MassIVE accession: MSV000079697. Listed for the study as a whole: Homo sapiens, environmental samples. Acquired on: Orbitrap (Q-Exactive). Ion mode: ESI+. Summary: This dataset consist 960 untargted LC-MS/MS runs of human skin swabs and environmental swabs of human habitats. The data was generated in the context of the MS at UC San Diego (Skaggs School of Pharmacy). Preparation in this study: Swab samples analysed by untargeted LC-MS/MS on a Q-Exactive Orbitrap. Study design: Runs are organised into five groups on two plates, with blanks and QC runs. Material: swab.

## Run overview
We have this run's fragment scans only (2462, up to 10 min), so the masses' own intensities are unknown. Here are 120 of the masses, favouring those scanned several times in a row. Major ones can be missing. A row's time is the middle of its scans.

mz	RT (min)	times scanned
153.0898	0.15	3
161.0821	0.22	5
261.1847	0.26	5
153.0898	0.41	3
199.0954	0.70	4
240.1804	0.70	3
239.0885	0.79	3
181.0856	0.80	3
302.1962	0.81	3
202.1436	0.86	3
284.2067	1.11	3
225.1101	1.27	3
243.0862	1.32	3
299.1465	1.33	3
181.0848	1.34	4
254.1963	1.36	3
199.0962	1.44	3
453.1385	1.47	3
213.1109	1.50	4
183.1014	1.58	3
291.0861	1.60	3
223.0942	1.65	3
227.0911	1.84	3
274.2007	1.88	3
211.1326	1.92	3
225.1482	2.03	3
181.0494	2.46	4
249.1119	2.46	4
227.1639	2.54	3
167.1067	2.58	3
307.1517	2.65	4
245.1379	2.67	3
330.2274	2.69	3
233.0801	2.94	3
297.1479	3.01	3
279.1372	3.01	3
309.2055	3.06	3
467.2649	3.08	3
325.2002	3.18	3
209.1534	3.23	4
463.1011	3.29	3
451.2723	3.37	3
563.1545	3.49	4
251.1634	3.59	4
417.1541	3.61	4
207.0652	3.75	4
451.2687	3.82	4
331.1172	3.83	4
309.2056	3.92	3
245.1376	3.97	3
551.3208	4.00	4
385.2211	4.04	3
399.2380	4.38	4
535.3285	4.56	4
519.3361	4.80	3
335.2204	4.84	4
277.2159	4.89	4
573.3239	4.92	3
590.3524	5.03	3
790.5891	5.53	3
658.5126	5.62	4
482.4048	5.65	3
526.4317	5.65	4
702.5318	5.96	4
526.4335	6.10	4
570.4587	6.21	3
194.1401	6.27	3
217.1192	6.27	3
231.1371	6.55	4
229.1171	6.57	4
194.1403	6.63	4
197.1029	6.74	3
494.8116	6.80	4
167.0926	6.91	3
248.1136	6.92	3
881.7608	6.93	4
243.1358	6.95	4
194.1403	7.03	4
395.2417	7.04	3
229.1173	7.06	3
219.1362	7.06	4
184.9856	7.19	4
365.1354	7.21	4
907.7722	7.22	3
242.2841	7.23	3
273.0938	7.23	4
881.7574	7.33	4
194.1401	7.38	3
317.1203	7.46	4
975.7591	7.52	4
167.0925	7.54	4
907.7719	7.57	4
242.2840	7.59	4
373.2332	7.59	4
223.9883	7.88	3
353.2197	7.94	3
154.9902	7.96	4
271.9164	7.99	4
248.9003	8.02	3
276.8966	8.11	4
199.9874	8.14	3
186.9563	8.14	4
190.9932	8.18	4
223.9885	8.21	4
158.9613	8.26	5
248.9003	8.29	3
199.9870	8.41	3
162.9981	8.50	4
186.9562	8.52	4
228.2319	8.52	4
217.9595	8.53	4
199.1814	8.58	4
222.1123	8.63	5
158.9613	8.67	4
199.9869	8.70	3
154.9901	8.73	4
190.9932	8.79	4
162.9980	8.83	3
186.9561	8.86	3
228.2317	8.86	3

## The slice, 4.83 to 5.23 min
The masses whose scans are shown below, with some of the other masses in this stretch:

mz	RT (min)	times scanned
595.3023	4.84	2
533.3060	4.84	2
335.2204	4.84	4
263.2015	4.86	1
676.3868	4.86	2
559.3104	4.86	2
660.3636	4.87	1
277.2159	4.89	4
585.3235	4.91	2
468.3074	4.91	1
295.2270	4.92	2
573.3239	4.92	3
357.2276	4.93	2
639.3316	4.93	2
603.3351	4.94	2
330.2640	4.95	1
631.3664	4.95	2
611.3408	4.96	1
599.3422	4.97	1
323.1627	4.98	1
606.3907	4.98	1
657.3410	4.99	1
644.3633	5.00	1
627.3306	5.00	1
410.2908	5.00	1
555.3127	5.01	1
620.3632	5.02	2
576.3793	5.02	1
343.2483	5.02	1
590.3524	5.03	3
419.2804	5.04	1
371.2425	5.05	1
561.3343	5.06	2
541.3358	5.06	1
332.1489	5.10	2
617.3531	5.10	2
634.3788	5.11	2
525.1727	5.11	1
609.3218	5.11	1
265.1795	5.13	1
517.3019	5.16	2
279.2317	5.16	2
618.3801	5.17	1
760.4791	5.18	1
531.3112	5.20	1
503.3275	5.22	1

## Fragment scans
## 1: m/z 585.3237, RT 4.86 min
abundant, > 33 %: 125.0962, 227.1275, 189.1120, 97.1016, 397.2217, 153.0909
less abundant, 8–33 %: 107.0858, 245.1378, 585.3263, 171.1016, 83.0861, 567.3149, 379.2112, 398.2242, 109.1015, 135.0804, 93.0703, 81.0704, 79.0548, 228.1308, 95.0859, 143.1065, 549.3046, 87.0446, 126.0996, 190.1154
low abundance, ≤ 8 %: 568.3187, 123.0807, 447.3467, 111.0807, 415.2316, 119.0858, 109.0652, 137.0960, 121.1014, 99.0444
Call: Ion formula probably C30H49O11+.
Fragment ions: 585.3263 = precursor | 549.3046 = C30H45O9+ loss of 2 H2O | 415.2316 = C21H35O8+ loss of C9H14O3 | 397.2217 = C21H33O7+ loss of C9H16O4 | 379.2112 = C21H31O6+ | 245.1378 = C12H21O5+ | 227.1275 = C12H19O4+ | 189.1120 = C9H17O4+ | 171.1016 = C9H15O3+ | 153.0909 = C9H13O2+ | 143.1065 = C8H15O2+ | 137.0960 = C9H13O+ | 119.0858 = C9H11+ | 111.0807 = C7H11O+ | 109.1015 = C8H13+ | 109.0652 = C7H9O+ | 107.0858 = C8H11+ | 99.0444 = C5H7O2+ | 97.1016 = C7H13+ | 95.0859 = C7H11+ | 93.0703 = C7H9+ | 87.0446 = C4H7O2+ | 83.0861 = C6H11+ | 81.0704 = C6H9+ | 79.0548 = C6H7+

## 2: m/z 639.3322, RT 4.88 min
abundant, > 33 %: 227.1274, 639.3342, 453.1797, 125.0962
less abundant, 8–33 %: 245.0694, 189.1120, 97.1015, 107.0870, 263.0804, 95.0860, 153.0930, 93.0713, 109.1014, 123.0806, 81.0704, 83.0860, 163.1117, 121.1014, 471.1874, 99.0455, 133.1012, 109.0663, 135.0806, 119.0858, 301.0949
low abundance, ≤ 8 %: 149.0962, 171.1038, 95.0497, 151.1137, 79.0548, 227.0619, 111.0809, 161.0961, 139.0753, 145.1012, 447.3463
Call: Small ions: 163.1117 C11H15O+, 149.0962 C10H13O+, 145.1012 C11H13+, 133.1012 C10H13+, 119.0858 C9H11+, 111.0809 C7H11O+, 109.1014 C8H13+, 97.1015 C7H13+, 95.0860 C7H11+, 95.0497 C6H7O+, 83.0860 C6H11+, 81.0704 C6H9+, 79.0548 C6H7+.

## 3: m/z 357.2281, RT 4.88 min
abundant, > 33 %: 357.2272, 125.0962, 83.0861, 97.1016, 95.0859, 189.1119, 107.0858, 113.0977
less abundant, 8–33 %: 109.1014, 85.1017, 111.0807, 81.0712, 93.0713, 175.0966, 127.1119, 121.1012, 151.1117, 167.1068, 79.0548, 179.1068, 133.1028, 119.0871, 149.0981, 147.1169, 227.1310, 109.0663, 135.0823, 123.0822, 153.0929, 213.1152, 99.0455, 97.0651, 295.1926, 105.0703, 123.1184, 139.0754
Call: Small ions: 151.1117 C10H15O+, 147.1169 C11H15+, 127.1119 C8H15O+, 111.0807 C7H11O+, 109.1014 C8H13+, 107.0858 C8H11+, 105.0703 C8H9+, 97.1016 C7H13+, 97.0651 C6H9O+, 95.0859 C7H11+, 85.1017 C6H13+, 83.0861 C6H11+, 79.0548 C6H7+. Candidate ion formulas, none certain: C19H33O6+ 0.13; C20H29N4O2+ 0.11.

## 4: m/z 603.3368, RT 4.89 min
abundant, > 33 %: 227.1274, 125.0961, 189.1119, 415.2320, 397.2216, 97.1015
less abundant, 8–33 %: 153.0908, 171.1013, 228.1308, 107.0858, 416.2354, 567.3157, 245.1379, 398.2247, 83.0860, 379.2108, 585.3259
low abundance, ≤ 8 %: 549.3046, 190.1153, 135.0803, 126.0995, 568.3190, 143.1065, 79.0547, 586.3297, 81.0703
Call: Ion formula probably C30H51O12+.
Fragment ions: 585.3259 = C30H49O11+ loss of H2O | 567.3157 = C30H47O10+ loss of 2 H2O | 549.3046 = C30H45O9+ loss of 3 H2O | 415.2320 = C21H35O8+ loss of C9H16O4 | 397.2216 = C21H33O7+ | 379.2108 = C21H31O6+ | 245.1379 = C12H21O5+ | 227.1274 = C12H19O4+ | 189.1119 = C9H17O4+ | 171.1013 = C9H15O3+ | 153.0908 = C9H13O2+ | 143.1065 = C8H15O2+ | 107.0858 = C8H11+ | 97.1015 = C7H13+ | 83.0860 = C6H11+ | 81.0703 = C6H9+ | 79.0547 = C6H7+

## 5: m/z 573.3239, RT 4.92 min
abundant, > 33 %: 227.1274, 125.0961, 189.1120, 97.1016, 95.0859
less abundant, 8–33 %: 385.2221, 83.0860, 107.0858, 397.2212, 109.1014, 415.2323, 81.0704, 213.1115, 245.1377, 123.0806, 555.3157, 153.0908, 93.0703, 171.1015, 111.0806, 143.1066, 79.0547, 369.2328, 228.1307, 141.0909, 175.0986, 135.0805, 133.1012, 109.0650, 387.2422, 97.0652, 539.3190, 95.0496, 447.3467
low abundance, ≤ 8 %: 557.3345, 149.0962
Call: Ion formula probably C29H49O11+. Another ion of the same compound would help confirm this. Estimated probability 0.67.
Fragment ions: 555.3157 = C29H47O10+ loss of H2O | 415.2323 = C21H35O8+ loss of C8H14O3 | 397.2212 = C21H33O7+ loss of C8H16O4 | 385.2221 = C20H33O7+ loss of C9H16O4 | 227.1274 = C12H19O4+ | 213.1115 = C11H17O4+ | 189.1120 = C9H17O4+ | 171.1015 = C9H15O3+ | 153.0908 = C9H13O2+ | 149.0962 = C10H13O+ | 143.1066 = C8H15O2+ | 141.0909 = C8H13O2+ | 133.1012 = C10H13+ | 111.0806 = C7H11O+ | 109.1014 = C8H13+ | 109.0650 = C7H9O+ | 107.0858 = C8H11+ | 97.1016 = C7H13+ | 97.0652 = C6H9O+ | 95.0859 = C7H11+ | 95.0496 = C6H7O+ | 93.0703 = C7H9+ | 83.0860 = C6H11+ | 81.0704 = C6H9+ | 79.0547 = C6H7+

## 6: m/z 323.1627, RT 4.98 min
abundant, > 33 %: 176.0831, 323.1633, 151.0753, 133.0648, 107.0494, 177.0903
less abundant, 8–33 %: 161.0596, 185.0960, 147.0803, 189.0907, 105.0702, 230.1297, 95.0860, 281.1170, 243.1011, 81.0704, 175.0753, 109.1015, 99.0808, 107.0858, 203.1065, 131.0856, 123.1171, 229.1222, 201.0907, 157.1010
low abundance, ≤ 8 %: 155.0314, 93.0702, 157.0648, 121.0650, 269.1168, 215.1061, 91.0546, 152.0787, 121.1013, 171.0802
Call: Mass differences fit C3H6 to 281.1170. Small ions: 157.1010 C12H13+, 131.0856 C10H11+, 123.1171 C9H15+, 121.0650 C8H9O+, 109.1015 C8H13+, 107.0858 C8H11+, 107.0494 C7H7O+, 105.0702 C8H9+, 99.0808 C6H11O+, 95.0860 C7H11+, 93.0702 C7H9+, 91.0546 C7H7+, 81.0704 C6H9+. Candidate ion formulas, none certain: C21H23O3+ 0.39.

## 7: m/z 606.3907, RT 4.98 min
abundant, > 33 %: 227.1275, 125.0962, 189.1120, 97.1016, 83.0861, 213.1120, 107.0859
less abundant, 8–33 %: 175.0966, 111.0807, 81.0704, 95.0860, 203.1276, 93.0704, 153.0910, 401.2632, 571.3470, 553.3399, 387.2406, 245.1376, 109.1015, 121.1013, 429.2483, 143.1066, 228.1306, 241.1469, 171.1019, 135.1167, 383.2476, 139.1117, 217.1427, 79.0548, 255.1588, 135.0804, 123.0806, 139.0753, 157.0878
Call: Small ions: 171.1019 C9H15O3+, 143.1066 C8H15O2+, 139.1117 C9H15O+, 135.1167 C10H15+, 111.0807 C7H11O+, 109.1015 C8H13+, 107.0859 C8H11+, 97.1016 C7H13+, 95.0860 C7H11+, 93.0704 C7H9+, 83.0861 C6H11+, 81.0704 C6H9+, 79.0548 C6H7+.

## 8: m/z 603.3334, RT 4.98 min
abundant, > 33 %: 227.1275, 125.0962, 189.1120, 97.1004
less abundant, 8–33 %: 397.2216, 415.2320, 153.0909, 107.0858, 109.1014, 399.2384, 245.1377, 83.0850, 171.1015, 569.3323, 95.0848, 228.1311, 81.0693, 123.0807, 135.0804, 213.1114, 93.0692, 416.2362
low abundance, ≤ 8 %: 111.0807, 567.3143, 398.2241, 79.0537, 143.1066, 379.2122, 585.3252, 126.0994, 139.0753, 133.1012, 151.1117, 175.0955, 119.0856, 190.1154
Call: Small ions: 171.1015 C9H15O3+, 151.1117 C10H15O+, 143.1066 C8H15O2+, 133.1012 C10H13+, 119.0856 C9H11+, 111.0807 C7H11O+, 109.1014 C8H13+, 107.0858 C8H11+.

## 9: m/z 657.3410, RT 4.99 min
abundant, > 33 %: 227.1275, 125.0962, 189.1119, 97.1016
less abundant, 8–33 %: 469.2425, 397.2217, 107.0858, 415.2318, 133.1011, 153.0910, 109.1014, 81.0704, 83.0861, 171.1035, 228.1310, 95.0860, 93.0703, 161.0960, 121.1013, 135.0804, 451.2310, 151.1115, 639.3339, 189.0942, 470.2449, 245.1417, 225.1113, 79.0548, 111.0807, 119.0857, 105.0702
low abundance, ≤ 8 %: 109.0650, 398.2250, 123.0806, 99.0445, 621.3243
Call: Candidate ion formulas, none certain: C32H53N2O10S+ 0.57. Under C32H53N2O10S+: fragment formulas: 639.3339 C32H51N2O9S+, 469.2425 C24H37O9+, 397.2217 C21H33O7+, 227.1275 C12H19O4+, 189.1119 C9H17O4+, 189.0942 C9H17O2S+, 161.0960 C11H13O+, 153.0910 C9H13O2+, 151.1115 C10H15O+, 133.1011 C10H13+, 119.0857 C9H11+, 111.0807 C7H11O+, 109.1014 C8H13+, 109.0650 C7H9O+, 107.0858 C8H11+, 105.0702 C8H9+, 99.0445 C5H7O2+, 97.1016 C7H13+, 95.0860 C7H11+, 93.0703 C7H9+, 83.0861 C6H11+, 81.0704 C6H9+, 79.0548 C6H7+.

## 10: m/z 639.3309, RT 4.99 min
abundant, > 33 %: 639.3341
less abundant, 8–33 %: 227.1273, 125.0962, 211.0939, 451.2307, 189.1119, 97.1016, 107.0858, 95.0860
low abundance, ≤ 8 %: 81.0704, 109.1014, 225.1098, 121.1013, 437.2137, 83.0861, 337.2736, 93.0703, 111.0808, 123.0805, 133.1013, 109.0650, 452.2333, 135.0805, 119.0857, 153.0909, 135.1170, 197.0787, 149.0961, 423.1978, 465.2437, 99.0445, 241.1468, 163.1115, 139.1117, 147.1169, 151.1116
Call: Small ions: 151.1116 C10H15O+, 149.0961 C10H13O+, 147.1169 C11H15+, 139.1117 C9H15O+, 135.1170 C10H15+, 133.1013 C10H13+, 119.0857 C9H11+, 111.0808 C7H11O+, 109.1014 C8H13+, 109.0650 C7H9O+, 107.0858 C8H11+, 99.0445 C5H7O2+, 97.1016 C7H13+, 95.0860 C7H11+, 93.0703 C7H9+, 83.0861 C6H11+, 81.0704 C6H9+.

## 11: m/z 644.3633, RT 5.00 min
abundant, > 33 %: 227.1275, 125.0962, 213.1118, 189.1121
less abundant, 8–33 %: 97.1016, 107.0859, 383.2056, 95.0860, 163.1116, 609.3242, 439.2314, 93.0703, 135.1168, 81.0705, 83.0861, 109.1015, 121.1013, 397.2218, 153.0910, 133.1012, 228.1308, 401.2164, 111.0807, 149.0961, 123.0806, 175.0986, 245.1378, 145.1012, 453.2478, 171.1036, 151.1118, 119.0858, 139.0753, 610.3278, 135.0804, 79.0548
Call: Candidate ion formulas, none certain: C32H54NO12+ 0.74. Under C32H54NO12+: fragments: 453.2478 C24H37O8+, 401.2164 C20H33O8+, 397.2218 C21H33O7+, 383.2056 C20H31O7+, 245.1378 C12H21O5+, 227.1275 C12H19O4+, 213.1118 C11H17O4+, 189.1121 C9H17O4+, 163.1116 C11H15O+, 153.0910 C9H13O2+, 151.1118 C10H15O+, 149.0961 C10H13O+, 145.1012 C11H13+, 139.0753 C8H11O2+, 135.1168 C10H15+, 133.1012 C10H13+, 119.0858 C9H11+, 111.0807 C7H11O+, 109.1015 C8H13+, 107.0859 C8H11+, 97.1016 C7H13+, 95.0860 C7H11+, 93.0703 C7H9+, 83.0861 C6H11+, 81.0705 C6H9+, 79.0548 C6H7+.

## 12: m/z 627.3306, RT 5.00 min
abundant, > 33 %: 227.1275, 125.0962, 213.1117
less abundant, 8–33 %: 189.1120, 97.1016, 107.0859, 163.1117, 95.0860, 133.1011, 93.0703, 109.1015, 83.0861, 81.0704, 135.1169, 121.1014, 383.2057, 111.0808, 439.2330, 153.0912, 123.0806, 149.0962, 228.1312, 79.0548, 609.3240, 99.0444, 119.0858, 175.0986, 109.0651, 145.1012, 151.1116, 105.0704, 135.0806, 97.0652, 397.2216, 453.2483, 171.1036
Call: Candidate ion formulas, none certain: C39H47O7+ 0.70; C32H52O10P+ 0.23. The first would be C39H46O7 as [M+H]+. Under C39H47O7+: peaks explained: 609.3240 C39H45O6+, 397.2216 C21H33O7+, 383.2057 C20H31O7+, 227.1275 C12H19O4+, 213.1117 C11H17O4+, 189.1120 C9H17O4+, 163.1117 C11H15O+, 153.0912 C9H13O2+, 151.1116 C10H15O+, 149.0962 C10H13O+, 145.1012 C11H13+, 135.1169 C10H15+, 133.1011 C10H13+, 119.0858 C9H11+, 111.0808 C7H11O+, 109.1015 C8H13+, 109.0651 C7H9O+, 107.0859 C8H11+, 105.0704 C8H9+, 99.0444 C5H7O2+, 97.1016 C7H13+, 97.0652 C6H9O+, 95.0860 C7H11+, 93.0703 C7H9+, 83.0861 C6H11+, 81.0704 C6H9+, 79.0548 C6H7+.

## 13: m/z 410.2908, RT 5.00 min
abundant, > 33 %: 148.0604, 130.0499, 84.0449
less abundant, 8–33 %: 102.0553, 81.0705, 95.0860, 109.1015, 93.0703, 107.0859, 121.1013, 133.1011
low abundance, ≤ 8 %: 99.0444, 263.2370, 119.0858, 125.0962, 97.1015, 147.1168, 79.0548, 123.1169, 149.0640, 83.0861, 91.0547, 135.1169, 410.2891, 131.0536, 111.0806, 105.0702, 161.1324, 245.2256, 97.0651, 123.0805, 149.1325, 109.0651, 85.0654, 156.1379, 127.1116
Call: C23H40NO5+; most likely C23H39NO5 as [M+H]+. No structure assigned. Estimated probability 0.95.
Fragment ions: 410.2891 = precursor | 263.2370 = C18H31O+ loss of C5H9NO4 | 161.1324 = C12H17+ | 156.1379 = C9H18NO+ | 149.1325 = C11H17+ | 148.0604 = C5H10NO4+ | 147.1168 = C11H15+ | 135.1169 = C10H15+ | 133.1011 = C10H13+ | 130.0499 = C5H8NO3+ | 127.1116 = C8H15O+ | 123.1169 = C9H15+ | 119.0858 = C9H11+ | 111.0806 = C7H11O+ | 109.1015 = C8H13+ | 109.0651 = C7H9O+ | 107.0859 = C8H11+ | 105.0702 = C8H9+ | 102.0553 = C4H8NO2+ | 99.0444 = C5H7O2+ | 97.1015 = C7H13+ | 97.0651 = C6H9O+ | 95.0860 = C7H11+ | 93.0703 = C7H9+ | 91.0547 = C7H7+ | 85.0654 = C5H9O+ | 84.0449 = C4H6NO+ | 83.0861 = C6H11+ | 81.0705 = C6H9+ | 79.0548 = C6H7+

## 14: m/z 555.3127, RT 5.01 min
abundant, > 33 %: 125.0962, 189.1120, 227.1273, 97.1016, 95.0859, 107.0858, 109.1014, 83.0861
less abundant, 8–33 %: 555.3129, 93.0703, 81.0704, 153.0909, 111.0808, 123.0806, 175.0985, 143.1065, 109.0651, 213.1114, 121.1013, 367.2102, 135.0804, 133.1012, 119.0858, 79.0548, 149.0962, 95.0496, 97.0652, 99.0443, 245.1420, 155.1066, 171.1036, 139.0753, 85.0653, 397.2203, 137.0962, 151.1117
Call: Ion formula probably C27H48NaO10+. Another ion of the same compound would help confirm this. Estimated probability 0.62.
Fragment ions: 555.3129 = precursor | 397.2203 = C19H34NaO7+ loss of C8H14O3 | 367.2102 = C18H32NaO6+ loss of C9H16O4 | 227.1273 = C12H19O4+ | 189.1120 = C9H17O4+ | 155.1066 = C9H15O2+ | 153.0909 = C9H13O2+ | 151.1117 = C10H15O+ | 149.0962 = C10H13O+ | 143.1065 = C8H15O2+ | 139.0753 = C8H11O2+ | 137.0962 = C9H13O+ | 133.1012 = C10H13+ | 119.0858 = C9H11+ | 111.0808 = C7H11O+ | 109.1014 = C8H13+ | 109.0651 = C7H9O+ | 107.0858 = C8H11+ | 99.0443 = C5H7O2+ | 97.1016 = C7H13+ | 97.0652 = C6H9O+ | 95.0859 = C7H11+ | 95.0496 = C6H7O+ | 93.0703 = C7H9+ | 85.0653 = C5H9O+ | 83.0861 = C6H11+ | 81.0704 = C6H9+ | 79.0548 = C6H7+

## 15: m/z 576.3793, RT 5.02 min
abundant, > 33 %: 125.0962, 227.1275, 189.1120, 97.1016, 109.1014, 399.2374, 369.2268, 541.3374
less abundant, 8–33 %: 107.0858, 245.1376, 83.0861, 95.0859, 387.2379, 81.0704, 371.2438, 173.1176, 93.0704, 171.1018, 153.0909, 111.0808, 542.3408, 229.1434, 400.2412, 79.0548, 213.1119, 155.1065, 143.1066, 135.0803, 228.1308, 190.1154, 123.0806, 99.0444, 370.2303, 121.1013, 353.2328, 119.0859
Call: Small ions: 173.1176 C9H17O3+, 171.1018 C9H15O3+, 155.1065 C9H15O2+, 143.1066 C8H15O2+, 119.0859 C9H11+, 111.0808 C7H11O+, 109.1014 C8H13+, 107.0858 C8H11+, 99.0444 C5H7O2+, 97.1016 C7H13+, 95.0859 C7H11+, 93.0704 C7H9+, 83.0861 C6H11+, 81.0704 C6H9+, 79.0548 C6H7+.

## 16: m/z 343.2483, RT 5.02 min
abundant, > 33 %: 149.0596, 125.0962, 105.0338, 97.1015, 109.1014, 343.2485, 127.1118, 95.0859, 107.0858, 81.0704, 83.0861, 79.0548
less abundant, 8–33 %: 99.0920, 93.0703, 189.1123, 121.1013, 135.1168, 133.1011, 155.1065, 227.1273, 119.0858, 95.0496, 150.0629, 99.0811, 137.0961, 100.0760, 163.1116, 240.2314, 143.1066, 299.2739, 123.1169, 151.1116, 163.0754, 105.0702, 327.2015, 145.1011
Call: C19H35O5+; most likely C19H34O5 as [M+H]+. No structure assigned. Estimated probability 0.77.
Fragment ions: 343.2485 = precursor | 227.1273 = C12H19O4+ loss of C7H16O | 189.1123 = C9H17O4+ loss of C10H18O | 163.1116 = C11H15O+ | 163.0754 = C10H11O2+ | 155.1065 = C9H15O2+ loss of C10H20O3 | 151.1116 = C10H15O+ loss of C9H20O4 | 149.0596 = C9H9O2+ | 145.1011 = C11H13+ | 143.1066 = C8H15O2+ | 137.0961 = C9H13O+ | 135.1168 = C10H15+ | 133.1011 = C10H13+ | 127.1118 = C8H15O+ | 123.1169 = C9H15+ | 119.0858 = C9H11+ | 109.1014 = C8H13+ | 107.0858 = C8H11+ | 105.0702 = C8H9+ | 105.0338 = C7H5O+ | 99.0811 = C6H11O+ | 97.1015 = C7H13+ | 95.0859 = C7H11+ | 95.0496 = C6H7O+ | 93.0703 = C7H9+ | 83.0861 = C6H11+ | 81.0704 = C6H9+ | 79.0548 = C6H7+

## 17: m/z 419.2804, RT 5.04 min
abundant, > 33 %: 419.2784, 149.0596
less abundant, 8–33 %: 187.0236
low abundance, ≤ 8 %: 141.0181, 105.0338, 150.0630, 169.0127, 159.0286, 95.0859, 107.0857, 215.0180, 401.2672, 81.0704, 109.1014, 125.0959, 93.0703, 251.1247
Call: Candidate ion formulas, none certain: C25H39O5+ 0.65. Under C25H39O5+: fragment formulas: 169.0127 C7H5O5+, 159.0286 C6H7O5+, 149.0596 C9H9O2+, 141.0181 C6H5O4+, 109.1014 C8H13+, 107.0857 C8H11+, 105.0338 C7H5O+, 95.0859 C7H11+, 93.0703 C7H9+, 81.0704 C6H9+.

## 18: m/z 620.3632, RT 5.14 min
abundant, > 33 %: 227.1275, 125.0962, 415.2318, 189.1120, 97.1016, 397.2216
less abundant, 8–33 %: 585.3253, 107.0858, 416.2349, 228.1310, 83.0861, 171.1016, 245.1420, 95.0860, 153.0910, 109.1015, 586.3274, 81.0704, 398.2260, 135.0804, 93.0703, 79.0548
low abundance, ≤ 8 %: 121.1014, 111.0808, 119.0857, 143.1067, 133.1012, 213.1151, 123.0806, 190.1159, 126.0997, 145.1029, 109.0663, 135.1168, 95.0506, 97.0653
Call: Ion formula probably C30H54NO12+.
Fragment ions: 415.2318 = C21H35O8+ | 397.2216 = C21H33O7+ | 245.1420 = C15H19NO2+• | 227.1275 = C12H19O4+ | 189.1120 = C9H17O4+ | 171.1016 = C9H15O3+ | 153.0910 = C9H13O2+ | 143.1067 = C8H15O2+ | 135.1168 = C10H15+ | 133.1012 = C10H13+ | 119.0857 = C9H11+ | 111.0808 = C7H11O+ | 109.1015 = C8H13+ | 107.0858 = C8H11+ | 97.1016 = C7H13+ | 97.0653 = C6H9O+ | 95.0860 = C7H11+ | 93.0703 = C7H9+ | 83.0861 = C6H11+ | 81.0704 = C6H9+ | 79.0548 = C6H7+

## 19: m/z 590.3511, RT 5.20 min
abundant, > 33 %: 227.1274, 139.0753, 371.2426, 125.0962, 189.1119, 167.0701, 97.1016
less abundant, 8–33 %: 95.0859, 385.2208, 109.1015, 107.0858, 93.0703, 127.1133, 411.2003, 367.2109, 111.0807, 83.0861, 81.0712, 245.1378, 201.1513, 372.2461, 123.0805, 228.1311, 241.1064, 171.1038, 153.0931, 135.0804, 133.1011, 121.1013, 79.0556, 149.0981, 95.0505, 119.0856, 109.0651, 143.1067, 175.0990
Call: Small ions: 143.1067 C8H15O2+, 133.1011 C10H13+, 119.0856 C9H11+, 111.0807 C7H11O+, 109.1015 C8H13+, 109.0651 C7H9O+, 107.0858 C8H11+, 97.1016 C7H13+, 95.0859 C7H11+, 93.0703 C7H9+, 83.0861 C6H11+. Candidate ion formulas, none certain: C33H52NO6S+ 0.11; C27H53NNaO11+ 0.09.

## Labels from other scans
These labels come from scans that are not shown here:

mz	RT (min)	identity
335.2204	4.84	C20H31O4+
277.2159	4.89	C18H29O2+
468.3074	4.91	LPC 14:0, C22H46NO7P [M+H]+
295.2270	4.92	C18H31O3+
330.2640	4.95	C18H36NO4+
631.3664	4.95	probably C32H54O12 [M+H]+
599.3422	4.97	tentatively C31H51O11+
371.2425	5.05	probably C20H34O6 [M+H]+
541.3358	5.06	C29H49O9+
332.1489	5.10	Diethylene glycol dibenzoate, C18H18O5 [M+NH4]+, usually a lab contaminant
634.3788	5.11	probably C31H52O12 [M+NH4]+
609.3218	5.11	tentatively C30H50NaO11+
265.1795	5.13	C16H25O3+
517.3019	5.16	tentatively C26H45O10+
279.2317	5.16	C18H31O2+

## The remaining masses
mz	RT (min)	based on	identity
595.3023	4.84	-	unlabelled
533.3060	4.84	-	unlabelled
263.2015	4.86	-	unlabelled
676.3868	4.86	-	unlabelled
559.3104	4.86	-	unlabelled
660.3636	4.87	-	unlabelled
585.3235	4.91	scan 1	tentatively C30H49O11+
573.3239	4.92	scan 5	tentatively C29H49O11+
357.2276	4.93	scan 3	unlabelled
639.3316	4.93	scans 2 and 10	unlabelled
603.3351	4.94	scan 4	tentatively C30H51O12+
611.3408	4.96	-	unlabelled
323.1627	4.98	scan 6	unlabelled
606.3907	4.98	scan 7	unlabelled
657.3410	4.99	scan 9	unlabelled
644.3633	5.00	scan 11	unlabelled
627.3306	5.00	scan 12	unlabelled
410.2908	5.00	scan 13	probably C23H39NO5 [M+H]+
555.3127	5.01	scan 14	tentatively C27H48NaO10+
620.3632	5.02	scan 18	tentatively C30H54NO12+
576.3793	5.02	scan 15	unlabelled
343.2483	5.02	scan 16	probably C19H34O5 [M+H]+
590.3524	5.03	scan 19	unlabelled
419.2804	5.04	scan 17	unlabelled
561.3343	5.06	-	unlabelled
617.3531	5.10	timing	probably [M+H]+ of the molecule that gives 634.3788 (C31H52O12)
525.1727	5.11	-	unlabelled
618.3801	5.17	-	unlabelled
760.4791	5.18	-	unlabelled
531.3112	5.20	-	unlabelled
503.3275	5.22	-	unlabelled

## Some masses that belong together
- At 5.11 min, 2 masses probably come from one molecule, C31H52O12: 634.3788 [M+NH4]+ and 617.3531 [M+H]+.